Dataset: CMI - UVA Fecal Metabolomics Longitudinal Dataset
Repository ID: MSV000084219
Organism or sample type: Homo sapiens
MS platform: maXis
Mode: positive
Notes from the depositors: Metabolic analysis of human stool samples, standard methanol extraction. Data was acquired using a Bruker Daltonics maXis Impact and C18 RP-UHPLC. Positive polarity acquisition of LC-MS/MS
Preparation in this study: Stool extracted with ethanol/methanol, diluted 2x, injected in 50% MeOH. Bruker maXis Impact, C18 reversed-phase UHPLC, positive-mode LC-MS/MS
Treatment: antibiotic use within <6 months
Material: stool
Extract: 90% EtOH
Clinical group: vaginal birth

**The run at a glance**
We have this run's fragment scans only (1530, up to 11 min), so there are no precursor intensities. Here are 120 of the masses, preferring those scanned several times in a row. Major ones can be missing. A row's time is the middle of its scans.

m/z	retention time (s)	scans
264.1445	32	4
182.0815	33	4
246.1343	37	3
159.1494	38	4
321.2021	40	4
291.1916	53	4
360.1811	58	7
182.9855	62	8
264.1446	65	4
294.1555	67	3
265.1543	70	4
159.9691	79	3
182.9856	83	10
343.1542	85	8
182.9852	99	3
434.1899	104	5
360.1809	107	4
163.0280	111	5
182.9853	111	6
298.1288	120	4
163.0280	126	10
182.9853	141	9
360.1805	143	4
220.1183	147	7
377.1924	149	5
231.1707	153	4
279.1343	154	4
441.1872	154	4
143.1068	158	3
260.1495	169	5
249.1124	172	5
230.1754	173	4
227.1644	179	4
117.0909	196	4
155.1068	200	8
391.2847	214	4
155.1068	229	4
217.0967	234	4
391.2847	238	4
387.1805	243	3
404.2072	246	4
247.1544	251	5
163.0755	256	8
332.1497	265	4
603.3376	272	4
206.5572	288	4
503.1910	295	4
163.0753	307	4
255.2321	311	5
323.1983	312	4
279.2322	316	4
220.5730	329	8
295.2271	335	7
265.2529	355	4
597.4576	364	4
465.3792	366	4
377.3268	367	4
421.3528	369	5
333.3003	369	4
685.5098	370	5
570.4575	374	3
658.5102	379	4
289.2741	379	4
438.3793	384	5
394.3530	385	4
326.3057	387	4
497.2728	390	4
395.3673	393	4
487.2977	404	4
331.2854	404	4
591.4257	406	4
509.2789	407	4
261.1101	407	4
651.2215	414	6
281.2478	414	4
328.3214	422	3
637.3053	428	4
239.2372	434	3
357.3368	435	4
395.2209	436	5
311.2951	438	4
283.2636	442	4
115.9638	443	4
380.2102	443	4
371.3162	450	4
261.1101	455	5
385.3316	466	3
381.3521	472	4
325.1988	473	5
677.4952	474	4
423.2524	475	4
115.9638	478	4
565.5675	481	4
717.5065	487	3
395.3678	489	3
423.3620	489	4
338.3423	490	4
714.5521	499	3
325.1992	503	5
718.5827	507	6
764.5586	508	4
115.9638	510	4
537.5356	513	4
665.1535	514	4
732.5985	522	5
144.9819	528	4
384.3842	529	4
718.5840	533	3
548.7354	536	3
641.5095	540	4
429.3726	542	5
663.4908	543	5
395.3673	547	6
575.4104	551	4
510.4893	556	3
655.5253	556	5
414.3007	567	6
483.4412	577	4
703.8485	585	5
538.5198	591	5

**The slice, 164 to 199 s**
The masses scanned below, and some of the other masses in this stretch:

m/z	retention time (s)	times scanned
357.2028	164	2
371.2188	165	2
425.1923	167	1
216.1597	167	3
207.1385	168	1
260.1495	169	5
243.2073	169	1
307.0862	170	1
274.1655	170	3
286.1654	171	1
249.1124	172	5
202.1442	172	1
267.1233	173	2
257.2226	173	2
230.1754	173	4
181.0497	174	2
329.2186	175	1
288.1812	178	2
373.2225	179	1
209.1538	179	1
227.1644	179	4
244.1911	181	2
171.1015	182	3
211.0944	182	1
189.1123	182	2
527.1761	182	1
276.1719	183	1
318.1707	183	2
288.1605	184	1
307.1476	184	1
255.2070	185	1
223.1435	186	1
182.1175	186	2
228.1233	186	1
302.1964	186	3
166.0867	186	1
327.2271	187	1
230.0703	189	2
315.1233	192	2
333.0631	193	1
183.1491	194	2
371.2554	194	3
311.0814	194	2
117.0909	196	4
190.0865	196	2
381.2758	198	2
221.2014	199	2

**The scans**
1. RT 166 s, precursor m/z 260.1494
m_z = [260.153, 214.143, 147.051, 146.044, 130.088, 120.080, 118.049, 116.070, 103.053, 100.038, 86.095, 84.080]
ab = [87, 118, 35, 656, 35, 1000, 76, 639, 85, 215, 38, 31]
Likely formula C12H21NO5 ([M+H]+, ion C12H22NO5+). (p = 0.87).
Fragment ions:
  100.038 C4H6NO2+ (loss of C8H16O3)
  103.053 C8H7+
  116.070 C5H10NO2+ (loss of C7H12O3)
  120.080 C8H10N+
  146.044 C5H8NO4+ (loss of C7H14O)
  214.143 C11H20NO3+ (loss of CH2O2)

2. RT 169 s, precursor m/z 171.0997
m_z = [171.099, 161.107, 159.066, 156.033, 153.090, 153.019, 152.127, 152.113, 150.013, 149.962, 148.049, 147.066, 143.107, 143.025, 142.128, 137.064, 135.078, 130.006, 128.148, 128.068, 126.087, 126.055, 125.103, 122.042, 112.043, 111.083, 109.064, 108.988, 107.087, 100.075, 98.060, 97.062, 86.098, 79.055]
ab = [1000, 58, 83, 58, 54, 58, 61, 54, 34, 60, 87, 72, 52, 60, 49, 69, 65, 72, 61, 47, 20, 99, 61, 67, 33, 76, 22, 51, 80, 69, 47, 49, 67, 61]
Precursor loses H2O to 153.090, 2 H2O to 135.078. Low-mass fragments fit 126.055 C6H8NO2+, 100.075 C5H10NO+, 98.060 C5H8NO+. Formula: undetermined. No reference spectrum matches.

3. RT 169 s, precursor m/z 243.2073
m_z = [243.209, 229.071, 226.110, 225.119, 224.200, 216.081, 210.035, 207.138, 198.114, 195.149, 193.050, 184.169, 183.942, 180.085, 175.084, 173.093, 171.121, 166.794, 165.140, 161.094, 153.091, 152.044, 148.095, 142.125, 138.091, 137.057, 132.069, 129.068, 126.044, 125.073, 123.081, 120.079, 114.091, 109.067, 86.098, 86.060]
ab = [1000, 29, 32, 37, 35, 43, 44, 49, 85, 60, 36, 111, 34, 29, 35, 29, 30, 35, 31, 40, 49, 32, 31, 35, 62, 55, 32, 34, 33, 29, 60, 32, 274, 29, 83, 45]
Low-mass fragments fit 86.060 C4H8NO+. Formula: undetermined. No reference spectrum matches.

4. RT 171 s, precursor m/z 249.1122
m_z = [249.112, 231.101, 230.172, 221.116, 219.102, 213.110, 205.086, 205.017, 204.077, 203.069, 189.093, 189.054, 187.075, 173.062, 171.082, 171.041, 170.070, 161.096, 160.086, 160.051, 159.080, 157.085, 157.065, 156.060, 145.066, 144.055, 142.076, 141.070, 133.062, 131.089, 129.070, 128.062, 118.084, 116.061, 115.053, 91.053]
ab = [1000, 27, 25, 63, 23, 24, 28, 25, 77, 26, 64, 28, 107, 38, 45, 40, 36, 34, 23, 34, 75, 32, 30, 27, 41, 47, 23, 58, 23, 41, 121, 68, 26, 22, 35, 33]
Ion formula C14H17O4+; adduct and structure open. A better scan would help confirm this.

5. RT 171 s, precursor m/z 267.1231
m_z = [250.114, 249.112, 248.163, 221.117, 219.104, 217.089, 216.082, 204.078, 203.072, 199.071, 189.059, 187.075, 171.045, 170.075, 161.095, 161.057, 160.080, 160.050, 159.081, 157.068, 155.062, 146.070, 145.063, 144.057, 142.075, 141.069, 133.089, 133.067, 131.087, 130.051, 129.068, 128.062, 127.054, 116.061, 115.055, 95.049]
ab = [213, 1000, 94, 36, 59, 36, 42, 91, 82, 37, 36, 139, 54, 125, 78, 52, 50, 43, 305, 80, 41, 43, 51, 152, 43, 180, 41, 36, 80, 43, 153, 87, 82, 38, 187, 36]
Likely formula C14H18O5 ([M+H]+, ion C14H19O5+). A better scan would help confirm this. (p = 0.78).
Fragment ions:
  127.054 C10H7+
  141.069 C11H9+
  144.057 C10H8O+•
  159.081 C11H11O+ (loss of C3H8O4)
  161.095 C11H13O+ (loss of C3H6O4)
  171.045 C11H7O2+
  187.075 C12H11O2+
  249.112 C14H17O4+ (loss of H2O)

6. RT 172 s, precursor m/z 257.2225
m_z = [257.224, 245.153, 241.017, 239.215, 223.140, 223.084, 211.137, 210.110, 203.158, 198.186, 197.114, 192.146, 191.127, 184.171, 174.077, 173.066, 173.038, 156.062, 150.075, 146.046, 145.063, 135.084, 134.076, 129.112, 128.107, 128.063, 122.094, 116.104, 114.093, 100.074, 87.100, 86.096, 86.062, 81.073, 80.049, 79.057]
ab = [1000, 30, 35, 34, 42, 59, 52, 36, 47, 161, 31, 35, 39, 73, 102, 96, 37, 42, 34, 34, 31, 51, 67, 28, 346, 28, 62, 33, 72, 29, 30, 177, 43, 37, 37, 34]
Low-mass fragments fit 128.107 C7H14NO+, 86.096 C5H12N+. Possible markers: 86.096 (leucine or isoleucine immonium). Formula: undetermined. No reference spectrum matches.

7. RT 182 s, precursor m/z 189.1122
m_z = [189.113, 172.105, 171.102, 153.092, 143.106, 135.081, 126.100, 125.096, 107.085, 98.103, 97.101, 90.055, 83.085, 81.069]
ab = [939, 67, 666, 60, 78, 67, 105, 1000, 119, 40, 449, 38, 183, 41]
C9H16O4, seen as [M+H]+. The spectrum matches Azelaic acid, O=C(O)CCCCCCCC(=O)O (MSI level 2). In shorthand, FA 9:1;O2. A positional isomer or stereoisomer could give the same spectrum.
Fragment ions:
  83.085 C6H11+ (loss of C3H6O4)
  97.101 C7H13+ (loss of C2H4O4)
  107.085 C8H11+
  125.096 C8H13O+ (loss of CH2O2 + H2O)
  135.081 C9H11O+ (loss of 3 H2O)
  143.106 C8H15O2+ (loss of CH2O2)
  153.092 C9H13O2+ (loss of 2 H2O)
  171.102 C9H15O3+ (loss of H2O)
  189.113 C9H17O4+ precursor

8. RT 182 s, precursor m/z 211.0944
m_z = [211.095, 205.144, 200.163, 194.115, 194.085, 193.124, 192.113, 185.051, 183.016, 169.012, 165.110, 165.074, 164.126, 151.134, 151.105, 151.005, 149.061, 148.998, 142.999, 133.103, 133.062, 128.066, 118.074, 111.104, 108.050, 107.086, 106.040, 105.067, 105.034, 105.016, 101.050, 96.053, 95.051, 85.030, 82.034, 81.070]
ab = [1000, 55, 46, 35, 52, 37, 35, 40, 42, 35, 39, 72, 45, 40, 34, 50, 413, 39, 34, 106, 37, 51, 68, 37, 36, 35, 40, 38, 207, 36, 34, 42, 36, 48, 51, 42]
Best ion formula, uncertain: C9H16NaO4+. A better scan would help confirm this.

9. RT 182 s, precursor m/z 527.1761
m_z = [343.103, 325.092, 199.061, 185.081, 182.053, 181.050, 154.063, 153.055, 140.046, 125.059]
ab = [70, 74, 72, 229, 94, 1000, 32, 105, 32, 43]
Tentatively COc1cc(C(=O)OCC2OC(Oc3cc(OC)c(OC)c(OC)c3)C(O)C(O)C2O)cc(OC)c1O or a related isomer (C24H30O13, [M+H]+). (p = 0.53).
Fragment ions:
  125.059 C7H9O2+
  153.055 C8H9O3+
  181.050 C9H9O4+
  185.081 C9H13O4+
  199.061 C9H11O5+
  325.092 C15H17O8+
  343.103 C15H19O9+ (loss of C9H12O4)
Ranked candidates for C24H30O13 [M+H]+:
  COc1cc(C(=O)OCC2OC(Oc3cc(OC)c(OC)c(OC)c3)C(O)C(O)C2O)cc(OC)c1O (0.12)
  COc1cc(OC)c(OC2OC(COC(=O)c3cc(OC)c(O)c(OC)c3)C(O)C(O)C2O)c(OC)c1 (in silico) (0.04)
  not listed (0.84)

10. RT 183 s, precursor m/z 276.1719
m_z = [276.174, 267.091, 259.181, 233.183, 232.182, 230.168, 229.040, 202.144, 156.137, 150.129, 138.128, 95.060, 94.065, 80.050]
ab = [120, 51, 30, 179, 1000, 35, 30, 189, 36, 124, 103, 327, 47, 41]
Best ion formula, uncertain: C15H22N3O2+. A better scan would help confirm this.

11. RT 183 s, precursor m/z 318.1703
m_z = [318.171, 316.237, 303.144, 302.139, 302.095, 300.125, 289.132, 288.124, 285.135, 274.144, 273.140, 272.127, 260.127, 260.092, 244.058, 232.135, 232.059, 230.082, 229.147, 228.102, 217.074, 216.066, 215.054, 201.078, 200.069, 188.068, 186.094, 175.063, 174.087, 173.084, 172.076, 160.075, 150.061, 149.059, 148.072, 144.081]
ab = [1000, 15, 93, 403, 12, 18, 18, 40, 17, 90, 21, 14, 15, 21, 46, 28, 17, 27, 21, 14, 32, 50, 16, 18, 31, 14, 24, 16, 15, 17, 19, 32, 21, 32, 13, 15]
Best ion formula, uncertain: C18H24NO4+. (p = 0.78).
Fragment ions:
  149.059 C9H9O2+ (loss of C9H15NO2)
  160.075 C10H10NO+ (loss of C8H14O3)
  172.076 C11H10NO+ (loss of C7H14O3)
  216.066 C12H10NO3+ (loss of C6H14O)
  230.082 C13H12NO3+ (loss of C5H12O)
  260.092 C14H14NO4+ (loss of C4H10)
  274.144 C16H20NO3+ (loss of C2H4O)
  302.139 C17H20NO4+ (loss of CH4)
  318.171 C18H24NO4+ precursor

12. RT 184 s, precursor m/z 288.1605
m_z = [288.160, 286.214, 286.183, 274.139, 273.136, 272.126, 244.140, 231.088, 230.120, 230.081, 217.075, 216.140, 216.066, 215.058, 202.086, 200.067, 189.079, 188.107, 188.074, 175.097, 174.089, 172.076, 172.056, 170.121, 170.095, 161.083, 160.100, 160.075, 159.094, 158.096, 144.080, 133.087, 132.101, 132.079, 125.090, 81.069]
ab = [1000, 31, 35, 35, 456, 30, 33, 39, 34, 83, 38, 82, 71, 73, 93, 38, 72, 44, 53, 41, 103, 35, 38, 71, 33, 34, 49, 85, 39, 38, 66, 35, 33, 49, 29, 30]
Best ion formula, uncertain: C17H22NO3+. A better scan would help confirm this. (p = 0.81).
Fragment ions:
  144.080 C10H10N+ (loss of C7H12O3)
  158.096 C11H12N+ (loss of C6H10O3)
  160.075 C10H10NO+ (loss of C7H12O2)
  172.076 C11H10NO+ (loss of C6H12O2)
  188.107 C12H14NO+ (loss of C5H8O2)
  202.086 C12H12NO2+ (loss of C5H10O)
  230.081 C13H12NO3+ (loss of C4H10)
  273.136 C16H19NO3+•
  288.160 C17H22NO3+ precursor
Ranked candidates:
  Lunasine, COc1c2c([n+](C)c3c(OC)cccc13)OC(C(C)C)C2 as [M]+ (0.15)
  Lunacridine, COc1c(CC(O)C(C)C)c(=O)n(C)c2c(OC)cccc12 as [M+H-H2O]+ (0.15)
  COc1c(CC=C(C)C)c(=O)n(C)c2c(OC)cccc12 as [M+H]+ (0.03)
  not listed (0.67)

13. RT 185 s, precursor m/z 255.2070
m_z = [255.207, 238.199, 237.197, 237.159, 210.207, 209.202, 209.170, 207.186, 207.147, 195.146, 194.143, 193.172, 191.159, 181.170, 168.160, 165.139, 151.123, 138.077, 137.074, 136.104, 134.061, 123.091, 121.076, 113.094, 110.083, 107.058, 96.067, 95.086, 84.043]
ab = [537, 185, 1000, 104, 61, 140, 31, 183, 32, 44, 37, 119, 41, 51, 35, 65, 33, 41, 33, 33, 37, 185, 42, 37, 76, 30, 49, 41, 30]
Best ion formula, uncertain: C14H27N2O2+. A better scan would help confirm this. (p = 0.80).
Fragment ions:
  95.086 C7H11+ (loss of C7H16N2O2)
  121.076 C7H9N2+
  123.091 C7H11N2+ (loss of C7H16O2)
  165.139 C10H17N2+ (loss of C4H10O2)
  181.170 C11H21N2+ (loss of C3H6O2)
  207.186 C13H23N2+ (loss of CH4O2)
  209.202 C13H25N2+ (loss of CH2O2)
  237.197 C14H25N2O+ (loss of H2O)
  255.207 C14H27N2O2+ precursor

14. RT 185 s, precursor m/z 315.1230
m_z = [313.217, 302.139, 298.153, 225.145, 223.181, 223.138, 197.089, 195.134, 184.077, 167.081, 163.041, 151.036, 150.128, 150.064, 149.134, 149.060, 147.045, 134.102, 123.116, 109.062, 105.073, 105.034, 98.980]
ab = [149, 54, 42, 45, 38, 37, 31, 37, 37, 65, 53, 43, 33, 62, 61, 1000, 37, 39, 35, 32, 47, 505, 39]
Tentatively Diethylene glycol dibenzoate, O=C(OCCOCCOC(=O)c1ccccc1)c1ccccc1 (C18H18O5, [M+H]+). (p = 0.60). Likely class: Benzene and substituted derivatives.
Fragment ions:
  105.034 C7H5O+
  149.060 C9H9O2+ (loss of C9H10O3)
Ranked candidates for C18H18O5 [M+H]+:
  Diethylene glycol dibenzoate, O=C(OCCOCCOC(=O)c1ccccc1)c1ccccc1 (0.60)
  not listed (0.40)

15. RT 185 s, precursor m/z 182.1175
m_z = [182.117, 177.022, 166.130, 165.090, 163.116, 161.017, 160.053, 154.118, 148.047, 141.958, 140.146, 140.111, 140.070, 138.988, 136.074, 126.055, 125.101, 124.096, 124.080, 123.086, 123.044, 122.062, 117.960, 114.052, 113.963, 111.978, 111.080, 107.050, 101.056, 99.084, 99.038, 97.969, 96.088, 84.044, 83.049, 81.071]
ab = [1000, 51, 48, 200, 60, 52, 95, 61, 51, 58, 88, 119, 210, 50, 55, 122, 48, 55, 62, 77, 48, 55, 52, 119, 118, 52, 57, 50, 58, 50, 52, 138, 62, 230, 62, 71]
Likely formula C10H15NO2 ([M+H]+, ion C10H16NO2+).

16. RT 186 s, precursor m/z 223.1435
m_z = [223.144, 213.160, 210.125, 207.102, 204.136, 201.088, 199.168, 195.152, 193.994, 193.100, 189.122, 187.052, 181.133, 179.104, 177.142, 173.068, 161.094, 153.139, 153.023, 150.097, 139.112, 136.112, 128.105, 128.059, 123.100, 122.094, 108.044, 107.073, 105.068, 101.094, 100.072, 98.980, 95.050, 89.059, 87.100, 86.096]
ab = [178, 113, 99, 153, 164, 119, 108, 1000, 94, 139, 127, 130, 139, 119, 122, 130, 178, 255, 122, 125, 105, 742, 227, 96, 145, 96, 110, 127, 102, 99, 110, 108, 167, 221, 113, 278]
Ion formula C12H19N2O2+; adduct and structure open. A better scan would help confirm this.

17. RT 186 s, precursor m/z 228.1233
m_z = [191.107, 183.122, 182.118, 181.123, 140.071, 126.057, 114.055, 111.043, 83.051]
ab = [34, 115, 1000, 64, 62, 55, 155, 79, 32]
Likely formula C11H17NO4 ([M+H]+, ion C11H18NO4+). (p = 0.92). Likely class: Carboxylic acids and derivatives. A better scan would help confirm this.
Fragment ions:
  114.055 C5H8NO2+ (loss of C6H10O2)
  140.071 C7H10NO2+ (loss of C4H8O2)
  182.118 C10H16NO2+ (loss of CH2O2)
Ranked candidates for C11H17NO4 [M+H]+:
  2-(2,6-dioxopiperidin-1-yl)-4-methylpentanoic acid, CC(C)CC(C(=O)O)N1C(=O)CCCC1=O (0.13)
  2-(2,6-dioxopiperidin-1-yl)-3-methylpentanoic acid, CCC(C)C(C(=O)O)N1C(=O)CCCC1=O (0.12)
  2-(2,6-dioxopiperidin-1-yl)hexanoic acid, CCCCC(C(=O)O)N1C(=O)CCCC1=O (0.07)
  not listed (0.68)

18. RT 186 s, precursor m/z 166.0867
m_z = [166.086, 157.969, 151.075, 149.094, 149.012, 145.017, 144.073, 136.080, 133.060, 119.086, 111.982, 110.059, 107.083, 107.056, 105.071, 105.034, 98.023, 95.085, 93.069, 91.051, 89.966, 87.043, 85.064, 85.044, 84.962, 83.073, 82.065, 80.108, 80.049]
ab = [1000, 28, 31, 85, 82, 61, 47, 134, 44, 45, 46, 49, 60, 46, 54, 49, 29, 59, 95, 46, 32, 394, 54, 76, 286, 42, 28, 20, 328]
Low-mass fragments fit 119.086 C9H11+, 98.023 C4H4NO2+, 95.085 C7H11+, 82.065 C5H8N+. Formula: undetermined. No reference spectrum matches.

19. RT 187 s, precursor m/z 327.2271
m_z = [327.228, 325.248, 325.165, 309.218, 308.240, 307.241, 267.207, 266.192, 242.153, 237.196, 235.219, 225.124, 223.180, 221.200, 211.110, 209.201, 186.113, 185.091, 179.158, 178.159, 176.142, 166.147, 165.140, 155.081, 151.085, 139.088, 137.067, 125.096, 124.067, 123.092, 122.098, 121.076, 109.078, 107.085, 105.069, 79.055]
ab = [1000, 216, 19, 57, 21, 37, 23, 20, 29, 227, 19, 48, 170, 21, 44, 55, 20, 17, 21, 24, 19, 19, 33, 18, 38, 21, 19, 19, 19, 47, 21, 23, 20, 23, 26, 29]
Low-mass fragments fit 155.081 C7H11N2O2+, 125.096 C8H13O+, 121.076 C7H9N2+, 105.069 C8H9+. Formula: undetermined. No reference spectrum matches.

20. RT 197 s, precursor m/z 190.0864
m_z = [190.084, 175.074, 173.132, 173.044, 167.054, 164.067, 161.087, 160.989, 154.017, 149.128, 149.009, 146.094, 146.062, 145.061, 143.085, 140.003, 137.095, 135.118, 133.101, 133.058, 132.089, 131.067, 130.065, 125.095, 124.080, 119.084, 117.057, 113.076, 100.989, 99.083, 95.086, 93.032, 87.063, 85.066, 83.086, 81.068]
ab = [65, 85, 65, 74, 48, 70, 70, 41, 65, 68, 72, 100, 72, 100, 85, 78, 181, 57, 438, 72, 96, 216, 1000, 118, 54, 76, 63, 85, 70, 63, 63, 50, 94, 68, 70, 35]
Likely formula C11H11NO2 ([M+H]+, ion C11H12NO2+).

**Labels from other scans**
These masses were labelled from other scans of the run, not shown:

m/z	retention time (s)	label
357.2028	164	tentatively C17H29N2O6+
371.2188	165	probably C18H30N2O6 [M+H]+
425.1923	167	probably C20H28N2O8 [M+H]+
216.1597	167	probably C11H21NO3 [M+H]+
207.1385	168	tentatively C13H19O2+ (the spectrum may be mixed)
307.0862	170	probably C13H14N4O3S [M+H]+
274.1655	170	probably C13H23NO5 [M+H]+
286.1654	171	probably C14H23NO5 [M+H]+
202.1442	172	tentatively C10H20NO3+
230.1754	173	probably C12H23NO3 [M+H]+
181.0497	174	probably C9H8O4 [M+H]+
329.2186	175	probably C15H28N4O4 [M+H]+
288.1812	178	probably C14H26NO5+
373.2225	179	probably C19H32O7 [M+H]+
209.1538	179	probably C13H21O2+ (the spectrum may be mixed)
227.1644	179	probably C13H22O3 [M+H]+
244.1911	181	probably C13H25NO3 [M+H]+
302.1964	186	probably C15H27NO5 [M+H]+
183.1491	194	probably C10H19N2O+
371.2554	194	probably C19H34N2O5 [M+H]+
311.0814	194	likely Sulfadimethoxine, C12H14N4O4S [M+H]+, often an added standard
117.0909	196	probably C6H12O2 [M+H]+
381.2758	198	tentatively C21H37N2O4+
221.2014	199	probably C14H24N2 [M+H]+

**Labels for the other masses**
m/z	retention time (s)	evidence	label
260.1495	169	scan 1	probably C12H21NO5 [M+H]+
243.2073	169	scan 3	unknown
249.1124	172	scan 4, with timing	probably [M+H-H2O]+ of the molecule that gives 267.1233 (C14H18O5)
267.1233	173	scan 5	probably C14H18O5 [M+H]+
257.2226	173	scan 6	unknown
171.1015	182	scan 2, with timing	probably [M+H-H2O]+ of the molecule that gives 189.1123 (putatively Azelaic acid)
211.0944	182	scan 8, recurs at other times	tentatively C9H16NaO4+ (perhaps background, or a peak's tail)
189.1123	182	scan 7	putatively Azelaic acid, C9H16O4 [M+H]+
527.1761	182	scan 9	tentatively COc1cc(C(=O)OCC2OC(Oc3cc(OC)c(OC)c(OC)c3)C(O)C(O)C2O)cc(OC)c1O or an isomer, C24H30O13 [M+H]+
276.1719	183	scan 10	tentatively C15H22N3O2+
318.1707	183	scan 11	tentatively C18H24NO4+
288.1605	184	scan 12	tentatively C17H22NO3+
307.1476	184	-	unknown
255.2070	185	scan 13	tentatively C14H27N2O2+
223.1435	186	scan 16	probably C12H19N2O2+
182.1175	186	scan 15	probably C10H15NO2 [M+H]+
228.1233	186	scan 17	probably C11H17NO4 [M+H]+
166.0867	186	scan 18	unknown
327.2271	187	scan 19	unknown
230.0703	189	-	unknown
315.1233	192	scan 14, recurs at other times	tentatively Diethylene glycol dibenzoate, C18H18O5 [M+H]+, usually a lab contaminant (perhaps background, or a peak's tail)
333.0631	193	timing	probably [M+Na]+ of the molecule that gives 311.0814 (likely Sulfadimethoxine), often an added standard
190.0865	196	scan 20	probably C11H11NO2 [M+H]+

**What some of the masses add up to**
- At 173 s, 2 masses probably come from one molecule, C14H18O5: 267.1233 [M+H]+ and 249.1124 [M+H-H2O]+.
- At 182 s, 2 masses probably come from one molecule, putatively Azelaic acid (C9H16O4): 189.1123 [M+H]+ and 171.1015 [M+H-H2O]+.
- At 194 s, 2 masses probably come from one molecule, likely Sulfadimethoxine (C12H14N4O4S), often an added standard: 311.0814 [M+H]+ and 333.0631 [M+Na]+.